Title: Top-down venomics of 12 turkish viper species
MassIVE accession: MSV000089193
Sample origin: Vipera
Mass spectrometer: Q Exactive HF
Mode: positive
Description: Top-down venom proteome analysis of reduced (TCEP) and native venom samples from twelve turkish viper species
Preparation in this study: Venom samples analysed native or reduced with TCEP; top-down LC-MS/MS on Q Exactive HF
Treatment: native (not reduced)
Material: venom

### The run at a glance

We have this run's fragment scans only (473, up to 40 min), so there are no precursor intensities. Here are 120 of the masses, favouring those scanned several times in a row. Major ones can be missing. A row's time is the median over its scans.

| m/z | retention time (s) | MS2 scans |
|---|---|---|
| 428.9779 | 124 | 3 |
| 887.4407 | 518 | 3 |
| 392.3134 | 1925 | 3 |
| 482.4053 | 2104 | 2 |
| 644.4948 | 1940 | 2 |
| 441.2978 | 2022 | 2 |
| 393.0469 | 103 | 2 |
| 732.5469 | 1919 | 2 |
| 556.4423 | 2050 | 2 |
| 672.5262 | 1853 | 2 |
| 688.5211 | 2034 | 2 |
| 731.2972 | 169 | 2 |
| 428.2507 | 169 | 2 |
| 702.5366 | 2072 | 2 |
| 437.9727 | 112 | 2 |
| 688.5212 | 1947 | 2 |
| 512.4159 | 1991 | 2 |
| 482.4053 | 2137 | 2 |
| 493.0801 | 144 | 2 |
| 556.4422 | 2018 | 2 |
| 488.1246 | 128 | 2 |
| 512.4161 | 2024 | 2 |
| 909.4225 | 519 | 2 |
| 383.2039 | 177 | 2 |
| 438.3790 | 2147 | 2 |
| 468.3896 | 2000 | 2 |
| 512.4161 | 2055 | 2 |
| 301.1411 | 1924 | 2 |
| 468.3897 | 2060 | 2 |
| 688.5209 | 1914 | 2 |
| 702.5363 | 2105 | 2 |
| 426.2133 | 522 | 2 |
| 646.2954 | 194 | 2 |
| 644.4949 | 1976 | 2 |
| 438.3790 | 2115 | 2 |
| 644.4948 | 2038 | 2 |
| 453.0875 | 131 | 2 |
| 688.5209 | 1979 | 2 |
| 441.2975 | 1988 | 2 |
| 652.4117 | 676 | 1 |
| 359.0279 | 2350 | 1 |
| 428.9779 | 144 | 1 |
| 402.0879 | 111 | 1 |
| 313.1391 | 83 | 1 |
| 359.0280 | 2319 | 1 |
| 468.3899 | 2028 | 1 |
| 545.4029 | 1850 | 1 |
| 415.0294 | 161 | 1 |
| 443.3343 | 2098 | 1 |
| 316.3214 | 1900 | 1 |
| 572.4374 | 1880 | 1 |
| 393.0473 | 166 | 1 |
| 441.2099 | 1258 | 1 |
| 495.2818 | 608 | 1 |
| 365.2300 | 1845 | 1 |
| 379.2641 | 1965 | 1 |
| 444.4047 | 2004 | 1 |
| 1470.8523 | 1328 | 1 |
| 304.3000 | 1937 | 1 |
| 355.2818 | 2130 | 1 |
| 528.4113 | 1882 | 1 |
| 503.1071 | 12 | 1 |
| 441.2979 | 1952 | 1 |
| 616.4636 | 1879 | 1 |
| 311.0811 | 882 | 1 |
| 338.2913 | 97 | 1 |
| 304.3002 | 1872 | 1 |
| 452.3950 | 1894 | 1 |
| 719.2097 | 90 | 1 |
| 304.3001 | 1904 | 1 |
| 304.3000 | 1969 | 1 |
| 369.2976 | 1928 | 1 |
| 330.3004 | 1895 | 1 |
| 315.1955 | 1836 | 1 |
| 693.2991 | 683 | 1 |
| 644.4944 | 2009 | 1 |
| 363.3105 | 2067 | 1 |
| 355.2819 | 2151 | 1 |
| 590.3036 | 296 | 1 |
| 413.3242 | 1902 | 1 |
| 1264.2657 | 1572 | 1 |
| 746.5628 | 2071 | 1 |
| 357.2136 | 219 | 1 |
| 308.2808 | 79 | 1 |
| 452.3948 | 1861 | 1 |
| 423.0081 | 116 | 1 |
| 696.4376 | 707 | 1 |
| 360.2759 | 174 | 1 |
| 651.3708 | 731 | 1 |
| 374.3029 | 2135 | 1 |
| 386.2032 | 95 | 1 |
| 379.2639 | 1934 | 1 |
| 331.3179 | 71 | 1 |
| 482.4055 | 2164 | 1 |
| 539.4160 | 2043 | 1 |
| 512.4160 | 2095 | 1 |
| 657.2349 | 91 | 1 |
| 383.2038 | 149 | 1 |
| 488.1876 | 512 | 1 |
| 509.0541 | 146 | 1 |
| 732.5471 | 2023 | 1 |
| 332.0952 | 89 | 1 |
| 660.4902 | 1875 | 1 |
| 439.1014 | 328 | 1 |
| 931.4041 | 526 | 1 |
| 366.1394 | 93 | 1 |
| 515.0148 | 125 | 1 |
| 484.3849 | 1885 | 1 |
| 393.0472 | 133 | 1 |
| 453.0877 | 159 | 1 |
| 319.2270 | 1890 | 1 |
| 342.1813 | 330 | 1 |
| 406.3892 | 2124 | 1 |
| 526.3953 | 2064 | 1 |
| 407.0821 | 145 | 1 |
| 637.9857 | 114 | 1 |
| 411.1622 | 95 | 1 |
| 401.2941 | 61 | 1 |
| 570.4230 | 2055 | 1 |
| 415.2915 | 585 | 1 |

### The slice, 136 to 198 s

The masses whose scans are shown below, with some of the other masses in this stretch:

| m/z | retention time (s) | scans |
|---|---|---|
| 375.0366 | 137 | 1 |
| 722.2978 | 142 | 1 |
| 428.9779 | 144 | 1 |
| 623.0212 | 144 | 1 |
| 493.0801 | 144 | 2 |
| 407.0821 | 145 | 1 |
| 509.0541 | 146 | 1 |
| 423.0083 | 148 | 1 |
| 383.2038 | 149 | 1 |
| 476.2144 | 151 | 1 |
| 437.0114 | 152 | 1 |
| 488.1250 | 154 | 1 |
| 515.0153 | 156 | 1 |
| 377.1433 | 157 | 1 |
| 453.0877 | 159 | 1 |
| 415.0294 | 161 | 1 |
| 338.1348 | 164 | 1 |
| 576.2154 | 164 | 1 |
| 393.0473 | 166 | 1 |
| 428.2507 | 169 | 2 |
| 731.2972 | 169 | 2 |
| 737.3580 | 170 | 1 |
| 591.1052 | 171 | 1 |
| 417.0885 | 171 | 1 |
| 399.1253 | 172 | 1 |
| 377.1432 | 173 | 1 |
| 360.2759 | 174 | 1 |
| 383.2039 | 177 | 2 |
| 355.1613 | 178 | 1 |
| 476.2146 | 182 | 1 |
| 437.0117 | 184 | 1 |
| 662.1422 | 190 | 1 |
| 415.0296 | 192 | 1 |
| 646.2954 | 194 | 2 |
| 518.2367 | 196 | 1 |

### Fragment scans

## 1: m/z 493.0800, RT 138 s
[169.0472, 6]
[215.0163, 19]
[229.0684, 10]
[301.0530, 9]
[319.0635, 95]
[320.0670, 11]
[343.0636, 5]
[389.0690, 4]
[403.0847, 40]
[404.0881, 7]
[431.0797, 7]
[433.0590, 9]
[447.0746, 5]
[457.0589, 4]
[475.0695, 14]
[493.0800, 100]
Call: Ion C16H22NaO16+, likely [M+Na]+ of C16H22O16; structure open. Confidence 0.99.
Possible structures for C16H22O16 [M+Na]+ (probability):
O=C(O)CC(O)(CC(=O)OCC(O)C(O)COC(=O)CC(O)(CC(=O)O)C(=O)O)C(=O)O (in silico) (0.18)
O=C(O)CC(O)(CC(=O)OCC(O)C(CO)OC(=O)CC(O)(CC(=O)O)C(=O)O)C(=O)O (in silico) (0.03)
none of these (0.79)
Fragment ions:
169.0472: C6H10NaO4+
215.0163: C6H8NaO7+
229.0684: C8H14NaO6+
301.0530: C10H14NaO9+
319.0635: C10H16NaO10+
343.0636: C12H16NaO10+
389.0690: C13H18NaO12+
403.0847: C14H20NaO12+
431.0797: C15H20NaO13+
433.0590: C14H18NaO14+
447.0746: C15H20NaO14+
475.0695: C16H20NaO15+
493.0800: C16H22NaO16+ (precursor)

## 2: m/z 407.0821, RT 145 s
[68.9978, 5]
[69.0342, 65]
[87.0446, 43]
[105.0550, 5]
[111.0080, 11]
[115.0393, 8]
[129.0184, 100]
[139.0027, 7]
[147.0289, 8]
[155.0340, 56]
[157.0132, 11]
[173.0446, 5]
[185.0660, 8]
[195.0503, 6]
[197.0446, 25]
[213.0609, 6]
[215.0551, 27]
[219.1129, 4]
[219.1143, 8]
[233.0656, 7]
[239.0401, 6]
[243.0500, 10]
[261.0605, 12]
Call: Ion C15H19O13+, likely [M+H]+ of C15H18O13; structure open. Confidence 0.81.
Fragment ions:
68.9978: C3HO2+
69.0342: C4H5O+
87.0446: C4H7O2+
105.0550: C4H9O3+
111.0080: C5H3O3+
115.0393: C5H7O3+
129.0184: C5H5O4+
147.0289: C5H7O5+
155.0340: C7H7O4+
157.0132: C6H5O5+
173.0446: C7H9O5+
185.0660: C5H13O7+
195.0503: C6H11O7+
197.0446: C9H9O5+
213.0609: C6H13O8+
215.0551: C9H11O6+
233.0656: C9H13O7+
239.0401: C7H11O9+
243.0500: C10H11O7+
261.0605: C10H13O8+

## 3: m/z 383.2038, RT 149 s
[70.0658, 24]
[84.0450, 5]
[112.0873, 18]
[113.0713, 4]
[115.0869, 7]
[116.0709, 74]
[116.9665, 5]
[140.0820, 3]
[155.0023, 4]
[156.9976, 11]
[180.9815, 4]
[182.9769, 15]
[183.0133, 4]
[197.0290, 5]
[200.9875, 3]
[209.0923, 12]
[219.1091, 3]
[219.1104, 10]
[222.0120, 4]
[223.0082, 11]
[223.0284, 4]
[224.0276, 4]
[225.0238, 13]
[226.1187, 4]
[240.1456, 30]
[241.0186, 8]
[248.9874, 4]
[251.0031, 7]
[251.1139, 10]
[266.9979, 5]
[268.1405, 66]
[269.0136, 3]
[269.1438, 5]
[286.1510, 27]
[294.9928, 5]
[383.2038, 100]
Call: Ion C16H27N6O5+, likely [M+H]+ of C16H26N6O5; structure open. Confidence 0.94.
Fragment ions:
70.0658: C4H8N+
84.0450: C4H6NO+
112.0873: C5H10N3+
113.0713: C5H9N2O+
115.0869: C5H11N2O+
116.0709: C5H10NO2+
140.0820: C6H10N3O+
209.0923: C10H13N2O3+
219.1091: C7H15N4O4+
226.1187: C10H16N3O3+
240.1456: C10H18N5O2+
251.1139: C11H15N4O3+
268.1405: C11H18N5O3+
286.1510: C11H20N5O4+
383.2038: C16H27N6O5+ (precursor)

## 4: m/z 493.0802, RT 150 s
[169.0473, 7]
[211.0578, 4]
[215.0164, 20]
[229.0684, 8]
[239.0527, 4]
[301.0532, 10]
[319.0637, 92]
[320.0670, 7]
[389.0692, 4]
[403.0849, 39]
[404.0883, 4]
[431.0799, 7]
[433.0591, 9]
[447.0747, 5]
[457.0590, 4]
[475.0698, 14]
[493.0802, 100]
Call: Ion C16H22NaO16+, likely [M+Na]+ of C16H22O16; structure open. Confidence 0.99. Class: Carboxylic acids and derivatives.
Possible structures for C16H22O16 [M+Na]+ (probability):
O=C(O)CC(O)(CC(=O)OCC(O)C(O)COC(=O)CC(O)(CC(=O)O)C(=O)O)C(=O)O (in silico) (0.18)
O=C(O)CC(O)(CC(=O)OCC(O)C(CO)OC(=O)CC(O)(CC(=O)O)C(=O)O)C(=O)O (in silico) (0.03)
none of these (0.79)
Fragment ions:
169.0473: C6H10NaO4+
211.0578: C8H12NaO5+
215.0164: C6H8NaO7+
229.0684: C8H14NaO6+
239.0527: C9H12NaO6+
301.0532: C10H14NaO9+
319.0637: C10H16NaO10+
389.0692: C13H18NaO12+
403.0849: C14H20NaO12+
431.0799: C15H20NaO13+
433.0591: C14H18NaO14+
447.0747: C15H20NaO14+
475.0698: C16H20NaO15+
493.0802: C16H22NaO16+ (precursor)

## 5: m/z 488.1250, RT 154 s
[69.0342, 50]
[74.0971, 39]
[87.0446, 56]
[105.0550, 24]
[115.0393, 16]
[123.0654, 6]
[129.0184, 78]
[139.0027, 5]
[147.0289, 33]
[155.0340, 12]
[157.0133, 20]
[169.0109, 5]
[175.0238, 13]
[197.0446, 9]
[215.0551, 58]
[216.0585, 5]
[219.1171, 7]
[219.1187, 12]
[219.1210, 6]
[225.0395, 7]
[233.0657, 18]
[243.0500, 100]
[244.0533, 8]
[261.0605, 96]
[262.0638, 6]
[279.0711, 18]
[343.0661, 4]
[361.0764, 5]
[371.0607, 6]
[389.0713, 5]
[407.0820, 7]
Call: Ion formula C16H26NO16+; adduct and structure open. Confidence 0.99.
Fragment ions:
69.0342: C4H5O+
87.0446: C4H7O2+
105.0550: C4H9O3+
115.0393: C5H7O3+
123.0654: C4H11O4+
129.0184: C5H5O4+
147.0289: C5H7O5+
155.0340: C7H7O4+
157.0133: C6H5O5+
175.0238: C6H7O6+
197.0446: C9H9O5+
215.0551: C9H11O6+
225.0395: C10H9O6+
233.0657: C9H13O7+
243.0500: C10H11O7+
261.0605: C10H13O8+
279.0711: C10H15O9+
343.0661: C14H15O10+
361.0764: C14H17O11+
371.0607: C15H15O11+
389.0713: C15H17O12+
407.0820: C15H19O13+

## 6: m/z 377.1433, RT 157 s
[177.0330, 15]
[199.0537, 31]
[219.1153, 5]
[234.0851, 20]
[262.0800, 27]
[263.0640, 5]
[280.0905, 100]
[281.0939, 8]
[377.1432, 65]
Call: Ion C15H22N4NaO6+, likely [M+Na]+ of C15H22N4O6; structure open. Confidence 0.96.
Possible structures for C15H22N4O6 [M+Na]+ (probability):
NC(=O)CCC(NC(=O)C1CCC(=O)N1)C(=O)N1CCCC1C(=O)O (in silico) (0.19)
none of these (0.81)
Fragment ions:
234.0851: C9H13N3NaO3+
262.0800: C10H13N3NaO4+
263.0640: C10H12N2NaO5+
280.0905: C10H15N3NaO5+
377.1432: C15H22N4NaO6+ (precursor)

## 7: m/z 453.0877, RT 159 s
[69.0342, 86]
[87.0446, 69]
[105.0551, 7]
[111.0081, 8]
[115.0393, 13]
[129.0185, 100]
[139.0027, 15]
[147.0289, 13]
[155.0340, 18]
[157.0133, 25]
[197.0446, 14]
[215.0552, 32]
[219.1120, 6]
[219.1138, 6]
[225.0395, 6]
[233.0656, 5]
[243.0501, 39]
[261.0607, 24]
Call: Tentative composition C16H21O15+. Confidence 0.81.
Fragment ions:
69.0342: C4H5O+
87.0446: C4H7O2+
105.0551: C4H9O3+
111.0081: C5H3O3+
115.0393: C5H7O3+
129.0185: C5H5O4+
147.0289: C5H7O5+
155.0340: C7H7O4+
157.0133: C6H5O5+
197.0446: C9H9O5+
215.0552: C9H11O6+
225.0395: C10H9O6+
233.0656: C9H13O7+
243.0501: C10H11O7+
261.0607: C10H13O8+

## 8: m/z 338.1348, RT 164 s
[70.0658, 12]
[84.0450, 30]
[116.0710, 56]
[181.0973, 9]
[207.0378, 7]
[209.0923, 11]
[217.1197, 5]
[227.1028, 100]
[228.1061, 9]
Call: Ion formula C15H20N3O6+; adduct and structure open. Confidence 1.00.
Fragment ions:
70.0658: C4H8N+
84.0450: C4H6NO+
116.0710: C5H10NO2+
181.0973: C9H13N2O2+
209.0923: C10H13N2O3+
217.1197: C9H17N2O4+
227.1028: C10H15N2O4+

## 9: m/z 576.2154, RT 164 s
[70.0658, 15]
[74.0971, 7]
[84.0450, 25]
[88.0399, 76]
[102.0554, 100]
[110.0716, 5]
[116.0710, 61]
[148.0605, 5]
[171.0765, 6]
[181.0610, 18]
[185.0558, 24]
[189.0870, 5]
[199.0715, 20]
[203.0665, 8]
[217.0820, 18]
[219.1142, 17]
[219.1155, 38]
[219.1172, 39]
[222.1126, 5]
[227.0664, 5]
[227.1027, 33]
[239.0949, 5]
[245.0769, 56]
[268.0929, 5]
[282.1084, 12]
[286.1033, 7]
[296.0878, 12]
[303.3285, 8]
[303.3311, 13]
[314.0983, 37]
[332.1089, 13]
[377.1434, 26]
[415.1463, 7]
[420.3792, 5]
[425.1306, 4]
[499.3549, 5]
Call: Tentative composition C22H34N5O13+. Confidence 0.60.
Fragment ions:
70.0658: C4H8N+
74.0971: C4H12N+
84.0450: C4H6NO+
88.0399: C3H6NO2+
102.0554: C4H8NO2+
110.0716: C5H8N3+
116.0710: C5H10NO2+
148.0605: C5H10NO4+
171.0765: C7H11N2O3+
181.0610: C8H9N2O3+
185.0558: C7H9N2O4+
189.0870: C7H13N2O4+
199.0715: C8H11N2O4+
203.0665: C7H11N2O5+
217.0820: C8H13N2O5+
219.1142: C12H15N2O2+
219.1172: C17H15+
222.1126: C12H16NO3+
227.0664: C9H11N2O5+
227.1027: C10H15N2O4+
245.0769: C9H13N2O6+
268.0929: C11H14N3O5+
282.1084: C12H16N3O5+
286.1033: C11H16N3O6+
296.0878: C12H14N3O6+
314.0983: C12H16N3O7+
332.1089: C12H18N3O8+
377.1434: C14H23N3O9+•

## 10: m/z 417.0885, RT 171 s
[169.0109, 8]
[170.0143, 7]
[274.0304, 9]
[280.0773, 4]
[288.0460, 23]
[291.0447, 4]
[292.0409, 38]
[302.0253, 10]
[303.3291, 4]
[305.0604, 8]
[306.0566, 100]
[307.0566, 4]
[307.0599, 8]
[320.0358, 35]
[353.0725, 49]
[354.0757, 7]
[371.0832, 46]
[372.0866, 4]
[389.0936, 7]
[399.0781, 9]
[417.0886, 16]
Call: Losses from the precursor: CH2O2 to 371.0832, CH2O2 + H2O to 353.0725, C5H7NO3 to 288.0460. Tentative formulas, best first: C16H22N2O7PS+, score 0.09. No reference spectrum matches.

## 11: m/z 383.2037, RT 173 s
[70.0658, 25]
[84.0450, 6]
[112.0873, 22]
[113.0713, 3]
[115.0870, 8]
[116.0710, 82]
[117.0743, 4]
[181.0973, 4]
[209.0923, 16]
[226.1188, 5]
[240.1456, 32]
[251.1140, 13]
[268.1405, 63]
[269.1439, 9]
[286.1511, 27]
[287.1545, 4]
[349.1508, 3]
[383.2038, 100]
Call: Ion C16H27N6O5+, likely [M+H]+ of C16H26N6O5; structure open. Confidence 0.98.
Fragment ions:
70.0658: C4H8N+
84.0450: C4H6NO+
112.0873: C5H10N3+
113.0713: C5H9N2O+
115.0870: C5H11N2O+
116.0710: C5H10NO2+
181.0973: C9H13N2O2+
209.0923: C10H13N2O3+
226.1188: C10H16N3O3+
240.1456: C10H18N5O2+
251.1140: C11H15N4O3+
268.1405: C11H18N5O3+
286.1511: C11H20N5O4+
383.2038: C16H27N6O5+ (precursor)

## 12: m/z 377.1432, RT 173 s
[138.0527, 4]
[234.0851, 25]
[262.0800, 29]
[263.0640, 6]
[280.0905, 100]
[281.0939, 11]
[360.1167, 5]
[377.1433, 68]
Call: Ion C15H22N4NaO6+, likely [M+Na]+ of C15H22N4O6; structure open. Confidence 0.99.
Possible structures for C15H22N4O6 [M+Na]+ (probability):
NC(=O)CCC(NC(=O)C1CCC(=O)N1)C(=O)N1CCCC1C(=O)O (in silico) (0.19)
none of these (0.81)
Fragment ions:
138.0527: C5H9NNaO2+
234.0851: C9H13N3NaO3+
262.0800: C10H13N3NaO4+
263.0640: C10H12N2NaO5+
280.0905: C10H15N3NaO5+
360.1167: C15H19N3NaO6+
377.1433: C15H22N4NaO6+ (precursor)

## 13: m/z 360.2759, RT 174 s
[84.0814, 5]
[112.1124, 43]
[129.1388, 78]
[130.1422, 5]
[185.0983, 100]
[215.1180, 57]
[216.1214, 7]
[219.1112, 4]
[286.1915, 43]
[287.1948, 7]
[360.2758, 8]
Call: Ion C20H34N5O+, likely [M+H]+ of C20H33N5O; structure open. Confidence 0.97.
Possible structures for C20H33N5O [M+H]+ (probability):
NCCCNCCCCNCCCNC(=O)Cc1cc2ccccc2[nH]1 (in silico) (0.12)
NCCCNCCCCNCCCNC(=O)Cc1c[nH]c2ccccc12 (in silico) (0.05)
none of these (0.83)
Fragment ions:
84.0814: C5H10N+
112.1124: C7H14N+
129.1388: C7H17N2+
215.1180: C13H15N2O+
286.1915: C17H24N3O+
360.2758: C20H34N5O+ (precursor)

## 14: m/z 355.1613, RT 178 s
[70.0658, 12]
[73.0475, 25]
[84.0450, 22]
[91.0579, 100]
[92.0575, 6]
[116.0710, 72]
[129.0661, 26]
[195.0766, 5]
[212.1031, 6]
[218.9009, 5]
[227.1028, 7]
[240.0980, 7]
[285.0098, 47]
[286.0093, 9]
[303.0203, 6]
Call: Appears at about the same time as scan 12, and the two masses fit one molecule, C15H22N4O6, as [M+Na]+ there and [M+H]+ here. So this ion is probably C15H23N4O6+.

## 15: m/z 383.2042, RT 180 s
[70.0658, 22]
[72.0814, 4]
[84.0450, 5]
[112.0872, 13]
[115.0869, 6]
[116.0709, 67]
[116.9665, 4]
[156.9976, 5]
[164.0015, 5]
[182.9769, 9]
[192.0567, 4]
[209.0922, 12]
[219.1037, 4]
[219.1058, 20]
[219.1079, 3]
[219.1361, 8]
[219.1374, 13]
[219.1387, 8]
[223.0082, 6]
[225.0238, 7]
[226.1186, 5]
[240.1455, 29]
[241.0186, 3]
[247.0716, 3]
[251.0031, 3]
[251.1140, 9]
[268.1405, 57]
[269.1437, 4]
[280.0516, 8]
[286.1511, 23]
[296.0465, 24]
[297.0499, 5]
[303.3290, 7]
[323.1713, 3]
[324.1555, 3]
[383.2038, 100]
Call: Ion C16H27N6O5+, likely [M+H]+ of C16H26N6O5; structure open. Confidence 0.94. Class: Polypeptides.
Fragment ions:
70.0658: C4H8N+
72.0814: C4H10N+
84.0450: C4H6NO+
112.0872: C5H10N3+
115.0869: C5H11N2O+
116.0709: C5H10NO2+
209.0922: C10H13N2O3+
219.1361: C10H15N6+
219.1374: C12H17N3O+•
226.1186: C10H16N3O3+
240.1455: C10H18N5O2+
251.1140: C11H15N4O3+
268.1405: C11H18N5O3+
286.1511: C11H20N5O4+
323.1713: C15H23N4O4+
324.1555: C15H22N3O5+
383.2038: C16H27N6O5+ (precursor)

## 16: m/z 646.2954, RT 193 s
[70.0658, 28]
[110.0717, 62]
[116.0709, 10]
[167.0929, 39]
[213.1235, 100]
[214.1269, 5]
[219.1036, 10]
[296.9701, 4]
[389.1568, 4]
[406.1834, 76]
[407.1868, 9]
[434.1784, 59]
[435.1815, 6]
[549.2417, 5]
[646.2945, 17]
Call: Ion C28H40N9O9+, likely [M+H]+ of C28H39N9O9; structure open. Confidence 0.99. Class: Polypeptides.
Fragment ions:
70.0658: C4H8N+
110.0717: C5H8N3+
116.0709: C5H10NO2+
167.0929: C7H11N4O+
213.1235: C10H17N2O3+
434.1784: C18H24N7O6+
549.2417: C23H33N8O8+
646.2945: C28H40N9O9+ (precursor)

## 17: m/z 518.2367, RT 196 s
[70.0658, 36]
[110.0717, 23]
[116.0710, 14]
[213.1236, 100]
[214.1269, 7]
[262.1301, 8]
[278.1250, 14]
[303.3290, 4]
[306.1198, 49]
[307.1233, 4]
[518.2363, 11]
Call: Ion C23H32N7O7+, likely [M+H]+ of C23H31N7O7; structure open. Confidence 0.98. Class: Polypeptides.
Possible structures for C23H31N7O7 [M+H]+ (probability):
O=C1CCC(C(=O)NCC(=O)NC(Cc2cnc[nH]2)C(=O)N2CCCC2C(=O)N2CCCC2C(=O)O)N1 (in silico) (0.14)
none of these (0.86)
Fragment ions:
70.0658: C4H8N+
110.0717: C5H8N3+
116.0710: C5H10NO2+
213.1236: C10H17N2O3+
306.1198: C13H16N5O4+
518.2363: C23H32N7O7+ (precursor)

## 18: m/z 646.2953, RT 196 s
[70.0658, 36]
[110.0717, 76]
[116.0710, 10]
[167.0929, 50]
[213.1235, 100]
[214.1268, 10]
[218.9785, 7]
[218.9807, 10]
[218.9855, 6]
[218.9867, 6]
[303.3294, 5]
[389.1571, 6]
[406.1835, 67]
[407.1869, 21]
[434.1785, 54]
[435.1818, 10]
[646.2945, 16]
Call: Ion C28H40N9O9+, likely [M+H]+ of C28H39N9O9; structure open. Confidence 0.99.
Fragment ions:
70.0658: C4H8N+
110.0717: C5H8N3+
116.0710: C5H10NO2+
167.0929: C7H11N4O+
213.1235: C10H17N2O3+
434.1785: C18H24N7O6+
646.2945: C28H40N9O9+ (precursor)

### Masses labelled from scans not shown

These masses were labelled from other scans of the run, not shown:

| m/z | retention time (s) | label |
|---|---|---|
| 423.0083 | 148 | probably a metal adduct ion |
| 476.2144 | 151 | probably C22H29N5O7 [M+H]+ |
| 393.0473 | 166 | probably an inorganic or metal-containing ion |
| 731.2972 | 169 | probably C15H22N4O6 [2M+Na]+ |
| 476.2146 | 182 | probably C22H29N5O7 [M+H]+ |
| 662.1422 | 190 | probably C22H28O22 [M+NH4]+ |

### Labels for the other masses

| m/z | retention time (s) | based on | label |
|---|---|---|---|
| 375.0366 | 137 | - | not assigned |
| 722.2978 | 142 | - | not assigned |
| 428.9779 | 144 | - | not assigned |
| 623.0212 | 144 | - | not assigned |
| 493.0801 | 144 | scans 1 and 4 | probably C16H22O16 [M+Na]+ |
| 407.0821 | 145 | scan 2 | probably C15H18O13 [M+H]+ |
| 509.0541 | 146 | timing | probably [M+K]+ of the molecule that gives 493.0801 (C16H22O16) |
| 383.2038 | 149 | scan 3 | probably C16H26N6O5 [M+H]+ |
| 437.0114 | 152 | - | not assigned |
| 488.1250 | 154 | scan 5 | C16H26NO16+ |
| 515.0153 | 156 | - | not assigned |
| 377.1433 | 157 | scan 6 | probably C15H22N4O6 [M+Na]+ |
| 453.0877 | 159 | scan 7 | tentatively C16H21O15+ |
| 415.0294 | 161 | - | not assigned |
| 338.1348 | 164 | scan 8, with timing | probably [M+H-NH3]+ of the molecule that gives 731.2972 (C15H22N4O6) |
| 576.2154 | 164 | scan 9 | tentatively C22H34N5O13+ |
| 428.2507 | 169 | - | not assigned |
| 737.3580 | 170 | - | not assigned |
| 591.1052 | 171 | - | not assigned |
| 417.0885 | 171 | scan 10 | not assigned |
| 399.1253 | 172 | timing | probably [M+2Na-H]+ of the molecule that gives 731.2972 (C15H22N4O6) |
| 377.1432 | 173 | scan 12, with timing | probably [M+Na]+ of the molecule that gives 355.1613 (C15H22N4O6) |
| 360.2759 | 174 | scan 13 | probably C20H33N5O [M+H]+ |
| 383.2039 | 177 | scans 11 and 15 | probably C16H26N6O5 [M+H]+ |
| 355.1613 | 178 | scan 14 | probably C15H22N4O6 [M+H]+ (the spectrum may be mixed) |
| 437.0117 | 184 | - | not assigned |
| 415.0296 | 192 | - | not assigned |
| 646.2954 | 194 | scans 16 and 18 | probably C28H39N9O9 [M+H]+ |
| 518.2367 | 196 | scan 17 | probably C23H31N7O7 [M+H]+ |

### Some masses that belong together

- At 144 s, 2 masses probably come from one molecule, C16H22O16: 493.0801 [M+Na]+ and 509.0541 [M+K]+.
- At 169 s, 3 masses probably come from one molecule, C15H22N4O6: 731.2972 [2M+Na]+, 399.1253 [M+2Na-H]+ and 338.1348 [M+H-NH3]+.
- At 178 s, 2 masses probably come from one molecule, C15H22N4O6: 355.1613 [M+H]+ and 377.1432 [M+Na]+.